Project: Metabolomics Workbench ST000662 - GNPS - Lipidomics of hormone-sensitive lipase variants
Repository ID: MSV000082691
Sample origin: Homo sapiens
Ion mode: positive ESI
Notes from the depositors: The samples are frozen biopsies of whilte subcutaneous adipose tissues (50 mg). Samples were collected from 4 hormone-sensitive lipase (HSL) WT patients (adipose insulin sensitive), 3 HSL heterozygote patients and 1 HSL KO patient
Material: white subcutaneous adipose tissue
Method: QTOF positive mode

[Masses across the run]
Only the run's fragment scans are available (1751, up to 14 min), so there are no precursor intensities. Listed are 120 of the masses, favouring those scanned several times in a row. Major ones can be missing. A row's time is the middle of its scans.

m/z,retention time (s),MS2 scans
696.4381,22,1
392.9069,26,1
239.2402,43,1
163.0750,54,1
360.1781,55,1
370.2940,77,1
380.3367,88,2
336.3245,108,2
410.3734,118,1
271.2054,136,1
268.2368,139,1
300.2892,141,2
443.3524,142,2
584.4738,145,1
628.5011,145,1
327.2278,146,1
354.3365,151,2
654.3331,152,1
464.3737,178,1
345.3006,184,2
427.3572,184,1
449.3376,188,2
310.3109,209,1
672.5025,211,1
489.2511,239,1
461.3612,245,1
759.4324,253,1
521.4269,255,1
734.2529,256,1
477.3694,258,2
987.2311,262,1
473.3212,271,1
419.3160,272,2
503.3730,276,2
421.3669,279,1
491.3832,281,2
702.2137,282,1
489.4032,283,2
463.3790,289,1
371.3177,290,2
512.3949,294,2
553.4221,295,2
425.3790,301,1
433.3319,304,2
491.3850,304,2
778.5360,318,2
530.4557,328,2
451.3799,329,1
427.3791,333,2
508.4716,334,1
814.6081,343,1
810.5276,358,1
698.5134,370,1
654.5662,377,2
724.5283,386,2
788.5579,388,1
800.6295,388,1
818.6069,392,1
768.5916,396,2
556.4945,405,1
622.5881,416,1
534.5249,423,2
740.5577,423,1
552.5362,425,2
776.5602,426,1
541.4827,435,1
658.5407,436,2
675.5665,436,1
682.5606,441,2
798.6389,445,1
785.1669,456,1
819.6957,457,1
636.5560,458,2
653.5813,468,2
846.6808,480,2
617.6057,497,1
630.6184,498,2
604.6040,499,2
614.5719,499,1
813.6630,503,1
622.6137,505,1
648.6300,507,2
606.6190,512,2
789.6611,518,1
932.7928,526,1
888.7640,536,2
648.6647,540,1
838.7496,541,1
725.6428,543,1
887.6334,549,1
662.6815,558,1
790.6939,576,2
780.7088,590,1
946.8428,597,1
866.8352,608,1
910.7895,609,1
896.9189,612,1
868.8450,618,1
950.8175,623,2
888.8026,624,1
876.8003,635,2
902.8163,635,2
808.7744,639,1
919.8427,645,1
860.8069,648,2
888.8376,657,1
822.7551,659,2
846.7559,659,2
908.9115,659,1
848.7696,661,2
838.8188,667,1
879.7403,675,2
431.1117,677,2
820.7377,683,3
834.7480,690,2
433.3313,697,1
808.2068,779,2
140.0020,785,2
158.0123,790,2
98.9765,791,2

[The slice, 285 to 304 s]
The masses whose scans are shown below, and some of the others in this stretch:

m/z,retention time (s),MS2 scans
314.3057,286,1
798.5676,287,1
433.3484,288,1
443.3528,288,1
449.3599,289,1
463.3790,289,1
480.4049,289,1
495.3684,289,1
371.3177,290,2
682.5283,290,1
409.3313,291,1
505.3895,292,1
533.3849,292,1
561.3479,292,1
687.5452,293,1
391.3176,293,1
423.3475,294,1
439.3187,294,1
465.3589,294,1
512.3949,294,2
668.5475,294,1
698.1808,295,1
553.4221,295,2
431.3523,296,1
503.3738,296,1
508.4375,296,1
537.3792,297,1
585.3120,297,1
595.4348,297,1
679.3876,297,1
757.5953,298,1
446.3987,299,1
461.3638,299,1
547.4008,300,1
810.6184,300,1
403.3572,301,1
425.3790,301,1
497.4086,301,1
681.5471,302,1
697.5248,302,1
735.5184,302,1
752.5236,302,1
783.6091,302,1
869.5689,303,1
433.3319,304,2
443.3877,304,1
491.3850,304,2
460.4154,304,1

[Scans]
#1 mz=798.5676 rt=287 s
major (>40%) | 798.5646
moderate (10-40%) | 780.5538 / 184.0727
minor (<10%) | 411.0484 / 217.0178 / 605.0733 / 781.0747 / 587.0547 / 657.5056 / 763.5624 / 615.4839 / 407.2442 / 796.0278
Likely the lipid PC 36:4;O (C44H80NO9P, [M+H]+).
Peak assignments: 798.5646 precursor; 780.5538 C44H79NO8P+ (H2O lost); 407.2442 C23H35O6+; 184.0727 C5H15NO4P+

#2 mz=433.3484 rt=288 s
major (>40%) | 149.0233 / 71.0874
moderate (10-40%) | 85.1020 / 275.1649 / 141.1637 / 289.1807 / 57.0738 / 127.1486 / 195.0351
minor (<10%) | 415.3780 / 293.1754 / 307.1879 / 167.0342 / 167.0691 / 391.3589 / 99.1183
Low-mass fragments fit 141.1637 C10H21+, 127.1486 C9H19+, 85.1020 C6H13+.

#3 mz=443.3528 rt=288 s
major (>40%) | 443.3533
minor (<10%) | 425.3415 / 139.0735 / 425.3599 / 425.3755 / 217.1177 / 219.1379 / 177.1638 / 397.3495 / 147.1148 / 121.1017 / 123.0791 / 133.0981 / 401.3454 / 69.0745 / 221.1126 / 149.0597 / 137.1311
Composition C29H47O3+; not identified further.

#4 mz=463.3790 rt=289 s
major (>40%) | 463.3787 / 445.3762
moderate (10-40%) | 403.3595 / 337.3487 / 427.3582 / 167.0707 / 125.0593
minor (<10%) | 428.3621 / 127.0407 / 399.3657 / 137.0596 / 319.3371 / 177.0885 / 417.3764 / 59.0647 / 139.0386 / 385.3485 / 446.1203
Ion C29H51O4+, likely [M+H]+ of C29H50O4; structure open. A better scan would help confirm this.
Peak assignments: 463.3787 precursor; 427.3582 C29H47O2+ (2 H2O lost); 417.3764 C28H49O2+ (CH2O2 lost); 403.3595 C27H47O2+ (C2H4O2 lost); 399.3657 C28H47O+ (CH2O2 + H2O lost); 385.3485 C27H45O+ (C2H6O3 lost); 337.3487 C23H45O+ (C6H6O3 lost); 319.3371 C23H43+ (C6H8O4 lost); 167.0707 C9H11O3+; 139.0386 C7H7O3+; 137.0596 C8H9O2+; 125.0593 C7H9O2+
Chance of each structure for C29H50O4 [M+H]+: CC1=C(C)C(=O)C2(CCC(C)(O)CCCC(C)CCCC(C)CCCC(C)C)OC2(C)C1=O, p=0.10; Alpha-Tocospiro A, CC(=O)C1(O)C(C)=C(C)C(=O)C12CCC(C)(CCCC(C)CCCC(C)CCCC(C)C)O2, p=0.09; CC1=C(CCC(C)(O)CCCC(C)CCCC(C)CCCC(C)C)C(=O)C2(C)OC2(C)C1=O, p=0.09; CC(=O)C12OC(C)(CCCC(C)CCCC(C)CCCC(C)C)CCC1(O)C(=O)C(C)=C2C, p=0.04; CC1=C2CCC(C)(CCCC(C)CCCC(C)CCCC(C)C)OC23OC3(C)C(C)(O)C1=O, p=0.03; other, p=0.65

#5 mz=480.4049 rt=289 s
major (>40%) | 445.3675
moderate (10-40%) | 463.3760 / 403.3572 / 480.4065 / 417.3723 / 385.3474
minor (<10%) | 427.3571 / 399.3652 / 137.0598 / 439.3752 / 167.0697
Elutes with scan 4, and the two masses fit one molecule, C29H50O4, as [M+H]+ there and [M+NH4]+ here. So this ion is probably C29H54NO4+.
Peak assignments: 480.4065 precursor; 463.3760 C29H51O4+ (NH3 lost); 445.3675 C29H49O3+ (H2O + NH3 lost); 427.3571 C29H47O2+ (2 H2O + NH3 lost); 417.3723 C28H49O2+ (CH5NO2 lost); 403.3572 C27H47O2+ (C2H7NO2 lost); 399.3652 C28H47O+; 385.3474 C27H45O+; 167.0697 C9H11O3+; 137.0598 C8H9O2+

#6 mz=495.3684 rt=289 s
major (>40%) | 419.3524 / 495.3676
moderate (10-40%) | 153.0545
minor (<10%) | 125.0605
Tentative composition C29H51O6+. A better scan would help confirm this.
Peak assignments: 495.3676 precursor; 419.3524 C27H47O3+ (C2H4O3 lost); 153.0545 C8H9O3+; 125.0605 C7H9O2+

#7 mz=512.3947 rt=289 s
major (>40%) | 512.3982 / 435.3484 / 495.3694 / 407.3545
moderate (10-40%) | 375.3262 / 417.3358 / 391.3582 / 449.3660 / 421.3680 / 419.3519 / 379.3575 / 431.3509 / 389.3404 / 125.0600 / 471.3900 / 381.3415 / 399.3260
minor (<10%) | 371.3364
Ion C29H54NO6+, likely [M+NH4]+ of C29H50O6; structure open.
Peak assignments: 512.3982 precursor; 495.3694 C29H51O6+ (NH3 lost); 449.3660 C28H49O4+ (CH5NO2 lost); 435.3484 C27H47O4+ (C2H7NO2 lost); 431.3509 C28H47O3+; 421.3680 C27H49O3+ (C2H5NO3 lost); 419.3519 C27H47O3+ (C2H7NO3 lost); 417.3358 C27H45O3+; 407.3545 C26H47O3+ (C3H7NO3 lost); 399.3260 C27H43O2+; 391.3582 C26H47O2+ (C3H7NO4 lost); 389.3404 C26H45O2+ (C3H9NO4 lost); 381.3415 C27H43N+•; 379.3575 C25H47O2+ (C4H7NO4 lost); 375.3262 C25H43O2+ (C4H11NO4 lost); 125.0600 C7H9O2+

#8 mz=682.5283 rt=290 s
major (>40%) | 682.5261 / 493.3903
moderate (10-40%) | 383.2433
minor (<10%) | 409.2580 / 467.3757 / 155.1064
Tentative composition C39H72NO8+.
Peak assignments: 682.5261 precursor; 493.3903 C30H53O5+ (C9H19NO3 lost); 467.3757 C28H51O5+; 409.2580 C23H37O6+; 383.2433 C21H35O6+; 155.1064 C9H15O2+

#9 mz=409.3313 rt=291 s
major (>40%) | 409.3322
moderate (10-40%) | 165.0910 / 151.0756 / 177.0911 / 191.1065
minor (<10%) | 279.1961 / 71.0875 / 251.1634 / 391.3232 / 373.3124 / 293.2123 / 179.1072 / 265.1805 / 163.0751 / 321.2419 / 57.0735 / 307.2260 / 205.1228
Level 4: C25H45O4+.
Peak assignments: 409.3322 precursor; 391.3232 C25H43O3+ (H2O lost); 373.3124 C25H41O2+ (2 H2O lost); 321.2419 C20H33O3+ (C5H12O lost); 307.2260 C19H31O3+ (C6H14O lost); 293.2123 C18H29O3+ (C7H16O lost); 279.1961 C17H27O3+ (C8H18O lost); 265.1805 C16H25O3+ (C9H20O lost); 251.1634 C15H23O3+ (C10H22O lost); 205.1228 C13H17O2+; 191.1065 C12H15O2+; 179.1072 C11H15O2+; 177.0911 C11H13O2+; 165.0910 C10H13O2+; 163.0751 C10H11O2+; 151.0756 C9H11O2+

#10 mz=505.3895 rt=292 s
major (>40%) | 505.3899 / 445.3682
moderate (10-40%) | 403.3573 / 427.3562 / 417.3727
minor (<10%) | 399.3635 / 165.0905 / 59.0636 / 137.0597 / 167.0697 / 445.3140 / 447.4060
Ion C31H53O5+; neutral C31H52O5, RDBE 6; structure open.
Peak assignments: 505.3899 precursor; 445.3682 C29H49O3+ (C2H4O2 lost); 427.3562 C29H47O2+ (C2H6O3 lost); 417.3727 C28H49O2+ (C3H4O3 lost); 403.3573 C27H47O2+ (C4H6O3 lost); 399.3635 C28H47O+ (C3H6O4 lost); 167.0697 C9H11O3+; 165.0905 C10H13O2+; 137.0597 C8H9O2+

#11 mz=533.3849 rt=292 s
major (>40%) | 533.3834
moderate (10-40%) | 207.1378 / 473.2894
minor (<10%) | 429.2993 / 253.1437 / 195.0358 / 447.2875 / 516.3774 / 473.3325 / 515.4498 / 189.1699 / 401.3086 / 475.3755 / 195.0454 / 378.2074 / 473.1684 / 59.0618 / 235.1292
Tentative composition C32H53O6+.
Peak assignments: 533.3834 precursor; 429.2993 C27H41O4+ (C5H12O2 lost); 401.3086 C26H41O3+ (C6H12O3 lost); 378.2074 C21H30O6+•; 253.1437 C14H21O4+; 207.1378 C13H19O2+; 195.0454 C13H7O2+

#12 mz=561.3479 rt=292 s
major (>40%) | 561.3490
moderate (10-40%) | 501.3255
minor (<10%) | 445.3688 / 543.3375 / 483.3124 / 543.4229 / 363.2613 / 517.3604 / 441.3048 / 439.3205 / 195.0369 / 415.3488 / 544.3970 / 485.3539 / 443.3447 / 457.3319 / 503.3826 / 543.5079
Losses from the precursor: H2O to 543.3375, CO2 to 517.3604, C2H4O2 to 501.3255. Ranked ion formulas (unconfirmed): C30H49N4O4S+ 0.15.

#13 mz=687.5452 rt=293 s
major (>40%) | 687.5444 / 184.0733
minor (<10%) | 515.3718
Level 3: SM 33:2;O2 | C38H75N2O6P | [M+H]+.
Peak assignments: 687.5444 precursor; 184.0733 C5H15NO4P+

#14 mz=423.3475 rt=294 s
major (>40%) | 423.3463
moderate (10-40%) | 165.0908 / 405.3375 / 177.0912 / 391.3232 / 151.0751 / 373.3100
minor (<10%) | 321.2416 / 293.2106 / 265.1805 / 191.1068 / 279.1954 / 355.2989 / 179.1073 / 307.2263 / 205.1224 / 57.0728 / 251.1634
Tentative composition C26H47O4+.
Peak assignments: 423.3463 precursor; 405.3375 C26H45O3+ (H2O lost); 391.3232 C25H43O3+ (CH4O lost); 373.3100 C25H41O2+; 355.2989 C25H39O+; 321.2416 C20H33O3+ (C6H14O lost); 307.2263 C19H31O3+ (C7H16O lost); 293.2106 C18H29O3+ (C8H18O lost); 279.1954 C17H27O3+ (C9H20O lost); 265.1805 C16H25O3+ (C10H22O lost); 251.1634 C15H23O3+ (C11H24O lost); 205.1224 C13H17O2+; 191.1068 C12H15O2+; 179.1073 C11H15O2+; 177.0912 C11H13O2+; 165.0908 C10H13O2+; 151.0751 C9H11O2+

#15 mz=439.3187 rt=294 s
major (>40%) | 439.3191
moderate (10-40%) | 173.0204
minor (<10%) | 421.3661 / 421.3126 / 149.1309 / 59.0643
Composition C27H44NaO3+; not identified further. This ion alone may not settle the call.
Peak assignments: 439.3191 precursor; 173.0204 C8H6NaO3+

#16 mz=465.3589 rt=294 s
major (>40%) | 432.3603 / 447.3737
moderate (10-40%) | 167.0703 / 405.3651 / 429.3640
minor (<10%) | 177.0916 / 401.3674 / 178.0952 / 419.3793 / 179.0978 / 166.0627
Tentative composition C28H49O5+.

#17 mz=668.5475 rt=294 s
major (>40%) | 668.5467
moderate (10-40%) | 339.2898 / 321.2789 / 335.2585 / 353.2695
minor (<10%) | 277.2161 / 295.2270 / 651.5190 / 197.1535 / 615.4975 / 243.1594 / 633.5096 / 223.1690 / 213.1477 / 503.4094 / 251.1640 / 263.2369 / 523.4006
Tentative composition C39H74NO7+.
Peak assignments: 668.5467 precursor; 651.5190 C39H71O7+ (NH3 lost); 633.5096 C39H69O6+ (H2O + NH3 lost); 615.4975 C39H67O5+ (2 H2O + NH3 lost); 523.4006 C31H55O6+ (C8H19NO lost); 353.2695 C21H37O4+; 339.2898 C21H39O3+; 335.2585 C21H35O3+; 321.2789 C21H37O2+; 295.2270 C18H31O3+; 277.2161 C18H29O2+; 263.2369 C18H31O+; 251.1640 C15H23O3+; 243.1594 C13H23O4+; 223.1690 C14H23O2+; 213.1477 C12H21O3+; 197.1535 C12H21O2+

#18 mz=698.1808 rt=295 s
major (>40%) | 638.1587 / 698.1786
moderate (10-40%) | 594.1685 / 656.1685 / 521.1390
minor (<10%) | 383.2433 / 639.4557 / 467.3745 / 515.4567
Losses from the precursor: C2H2O to 656.1685, C2H4O2 to 638.1587.

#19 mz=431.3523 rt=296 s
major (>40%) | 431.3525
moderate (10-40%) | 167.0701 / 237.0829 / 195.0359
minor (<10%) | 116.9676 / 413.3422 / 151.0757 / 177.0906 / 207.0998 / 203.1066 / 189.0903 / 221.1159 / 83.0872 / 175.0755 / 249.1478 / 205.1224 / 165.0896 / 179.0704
Tentative composition C28H47O3+.

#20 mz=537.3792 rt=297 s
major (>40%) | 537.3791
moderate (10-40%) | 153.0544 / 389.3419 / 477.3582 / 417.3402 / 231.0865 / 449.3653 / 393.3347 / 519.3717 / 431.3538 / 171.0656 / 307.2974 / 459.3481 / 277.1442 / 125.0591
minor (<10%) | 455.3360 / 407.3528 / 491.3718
Losses from the precursor: H2O to 519.3717, CH2O2 to 491.3718, C2H4O2 to 477.3582.

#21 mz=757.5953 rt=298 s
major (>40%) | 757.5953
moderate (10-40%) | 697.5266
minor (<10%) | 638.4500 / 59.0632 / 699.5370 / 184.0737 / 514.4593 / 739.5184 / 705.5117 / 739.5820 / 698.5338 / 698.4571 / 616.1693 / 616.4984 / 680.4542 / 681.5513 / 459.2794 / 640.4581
Ranked ion formulas (unconfirmed): C42H81N2O9+ 0.32.

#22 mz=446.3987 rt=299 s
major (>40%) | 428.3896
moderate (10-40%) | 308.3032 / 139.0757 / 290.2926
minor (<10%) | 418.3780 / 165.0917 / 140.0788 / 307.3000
Losses from the precursor: H2O to 428.3896. Ranked ion formulas (unconfirmed): C29H52NO2+ 0.93. Top candidate: [M+H]+ of C29H51NO2. If C29H52NO2+: peaks explained: 428.3896 C29H50NO+, 307.3000 C21H39O+, 165.0917 C10H13O2+, 139.0757 C8H11O2+.

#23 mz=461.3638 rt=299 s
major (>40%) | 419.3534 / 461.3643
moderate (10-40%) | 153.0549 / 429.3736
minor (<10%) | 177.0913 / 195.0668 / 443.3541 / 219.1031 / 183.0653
Tentative composition C29H49O4+. This spectrum alone may not be enough to confirm it.
Peak assignments: 461.3643 precursor; 443.3541 C29H47O3+ (H2O lost); 419.3534 C27H47O3+ (C2H2O lost); 219.1031 C13H15O3+; 195.0668 C10H11O4+; 183.0653 C9H11O4+; 177.0913 C11H13O2+; 153.0549 C8H9O3+

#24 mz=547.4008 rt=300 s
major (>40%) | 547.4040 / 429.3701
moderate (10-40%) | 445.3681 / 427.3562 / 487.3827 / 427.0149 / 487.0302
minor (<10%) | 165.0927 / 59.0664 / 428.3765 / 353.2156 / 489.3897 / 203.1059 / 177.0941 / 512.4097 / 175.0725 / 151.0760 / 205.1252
Losses from the precursor: C2H4O2 to 487.3827.

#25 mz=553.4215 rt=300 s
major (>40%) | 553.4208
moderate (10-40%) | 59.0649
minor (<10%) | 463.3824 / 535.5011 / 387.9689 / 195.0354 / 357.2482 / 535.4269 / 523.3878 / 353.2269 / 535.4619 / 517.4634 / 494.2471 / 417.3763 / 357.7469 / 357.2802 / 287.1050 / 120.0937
Composition C31H57N2O6+; not identified further. This ion alone may not settle the call.

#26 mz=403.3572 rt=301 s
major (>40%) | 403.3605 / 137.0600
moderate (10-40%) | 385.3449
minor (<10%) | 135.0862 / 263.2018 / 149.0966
Ion C27H47O2+, likely [M+H]+ of C27H46O2; structure open. A better scan would help confirm this.
Peak assignments: 403.3605 precursor; 385.3449 C27H45O+ (H2O lost); 263.2018 C17H27O2+ (C10H20 lost); 149.0966 C10H13O+; 137.0600 C8H9O2+
Chance of each structure for C27H46O2 [M+H]+: delta-Tocopherol, Cc1cc(O)cc2c1OC(C)(CCCC(C)CCCC(C)CCCC(C)C)CC2, p=0.28; 20S-Hydroxycholesterol, CC(C)CCCC(C)(O)C1CCC2C3CC=C4CC(O)CCC4(C)C3CCC21C, p=0.06; Cc1c(O)ccc2c1CCC(C)(CCCC(C)CCCC(C)CCCC(C)C)O2, p=0.05; Cc1cc2c(cc1O)CCC(C)(CCCC(C)CCCC(C)CCCC(C)C)O2, p=0.04; other, p=0.57

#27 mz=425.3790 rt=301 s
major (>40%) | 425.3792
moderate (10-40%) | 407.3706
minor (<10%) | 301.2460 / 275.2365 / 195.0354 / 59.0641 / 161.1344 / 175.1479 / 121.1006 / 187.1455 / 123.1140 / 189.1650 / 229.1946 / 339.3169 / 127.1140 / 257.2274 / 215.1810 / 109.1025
Composition C30H49O+; not identified further.
Peak assignments: 425.3792 precursor; 407.3706 C30H47+ (H2O lost); 275.2365 C19H31O+ (C11H18 lost); 257.2274 C19H29+ (C11H20O lost); 229.1946 C17H25+ (C13H24O lost); 215.1810 C16H23+; 189.1650 C14H21+; 175.1479 C13H19+; 121.1006 C9H13+; 109.1025 C8H13+

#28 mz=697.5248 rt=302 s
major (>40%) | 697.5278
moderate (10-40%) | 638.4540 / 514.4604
[M+Na]+ of SM 32:1;O2, C37H75N2O6P.
Peak assignments: 697.5278 precursor; 638.4540 C34H66NNaO6P+ (C3H9N lost)

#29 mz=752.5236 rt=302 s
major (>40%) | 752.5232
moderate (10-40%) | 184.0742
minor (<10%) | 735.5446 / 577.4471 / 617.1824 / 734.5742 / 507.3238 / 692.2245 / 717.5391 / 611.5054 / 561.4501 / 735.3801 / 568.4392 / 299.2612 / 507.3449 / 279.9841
Tentative composition C42H75NO8P+. Class: Glycerophospholipids.
Peak assignments: 752.5232 precursor; 611.5054 C40H67O4+ (C2H8NO4P lost); 561.4501 C35H61O5+ (C7H14NO3P lost); 507.3449 C26H52O7P+; 507.3238 C29H48O5P+; 184.0742 C5H15NO4P+

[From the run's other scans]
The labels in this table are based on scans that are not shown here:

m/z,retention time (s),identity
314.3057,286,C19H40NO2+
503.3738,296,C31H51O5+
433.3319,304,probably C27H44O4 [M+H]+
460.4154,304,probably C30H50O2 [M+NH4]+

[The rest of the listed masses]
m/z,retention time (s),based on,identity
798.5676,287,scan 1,"likely PC 36:4;O, C44H80NO9P [M+H]+"
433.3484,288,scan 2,unknown
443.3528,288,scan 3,probably C29H47O3+
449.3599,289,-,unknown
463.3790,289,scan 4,probably C29H50O4 [M+H]+
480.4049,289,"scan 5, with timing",probably [M+NH4]+ of the molecule that gives 463.3790 (C29H50O4)
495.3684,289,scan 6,tentatively C29H51O6+
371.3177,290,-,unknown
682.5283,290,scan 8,tentatively C39H72NO8+
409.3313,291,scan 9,C25H45O4+
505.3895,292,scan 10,C31H53O5+
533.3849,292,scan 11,tentatively C32H53O6+
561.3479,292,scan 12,unknown
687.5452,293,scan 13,"SM 33:2;O2, C38H75N2O6P [M+H]+"
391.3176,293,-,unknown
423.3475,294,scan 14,tentatively C26H47O4+
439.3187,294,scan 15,probably C27H44NaO3+
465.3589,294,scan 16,tentatively C28H49O5+
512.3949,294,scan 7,probably C29H50O6 [M+NH4]+
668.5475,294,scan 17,tentatively C39H74NO7+
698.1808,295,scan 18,unknown
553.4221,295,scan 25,probably C31H57N2O6+
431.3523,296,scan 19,tentatively C28H47O3+
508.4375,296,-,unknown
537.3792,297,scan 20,unknown
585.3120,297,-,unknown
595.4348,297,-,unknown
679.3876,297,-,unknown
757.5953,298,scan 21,unknown
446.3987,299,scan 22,unknown
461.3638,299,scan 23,tentatively C29H49O4+
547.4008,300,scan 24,unknown
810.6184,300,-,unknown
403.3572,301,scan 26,probably C27H46O2 [M+H]+
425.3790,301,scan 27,C30H49O+
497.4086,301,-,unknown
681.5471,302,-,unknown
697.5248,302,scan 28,"SM 32:1;O2, C37H75N2O6P [M+Na]+"
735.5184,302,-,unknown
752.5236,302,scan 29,tentatively C42H75NO8P+
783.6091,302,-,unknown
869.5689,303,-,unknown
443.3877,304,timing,probably [M+H]+ of the molecule that gives 460.4154 (C30H50O2)
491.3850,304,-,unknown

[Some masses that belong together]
- At 289 s, 2 masses probably come from one molecule, C29H50O4: 463.3790 [M+H]+ and 480.4049 [M+NH4]+.
- At 304 s, 2 masses probably come from one molecule, C30H50O2: 460.4154 [M+NH4]+ and 443.3877 [M+H]+.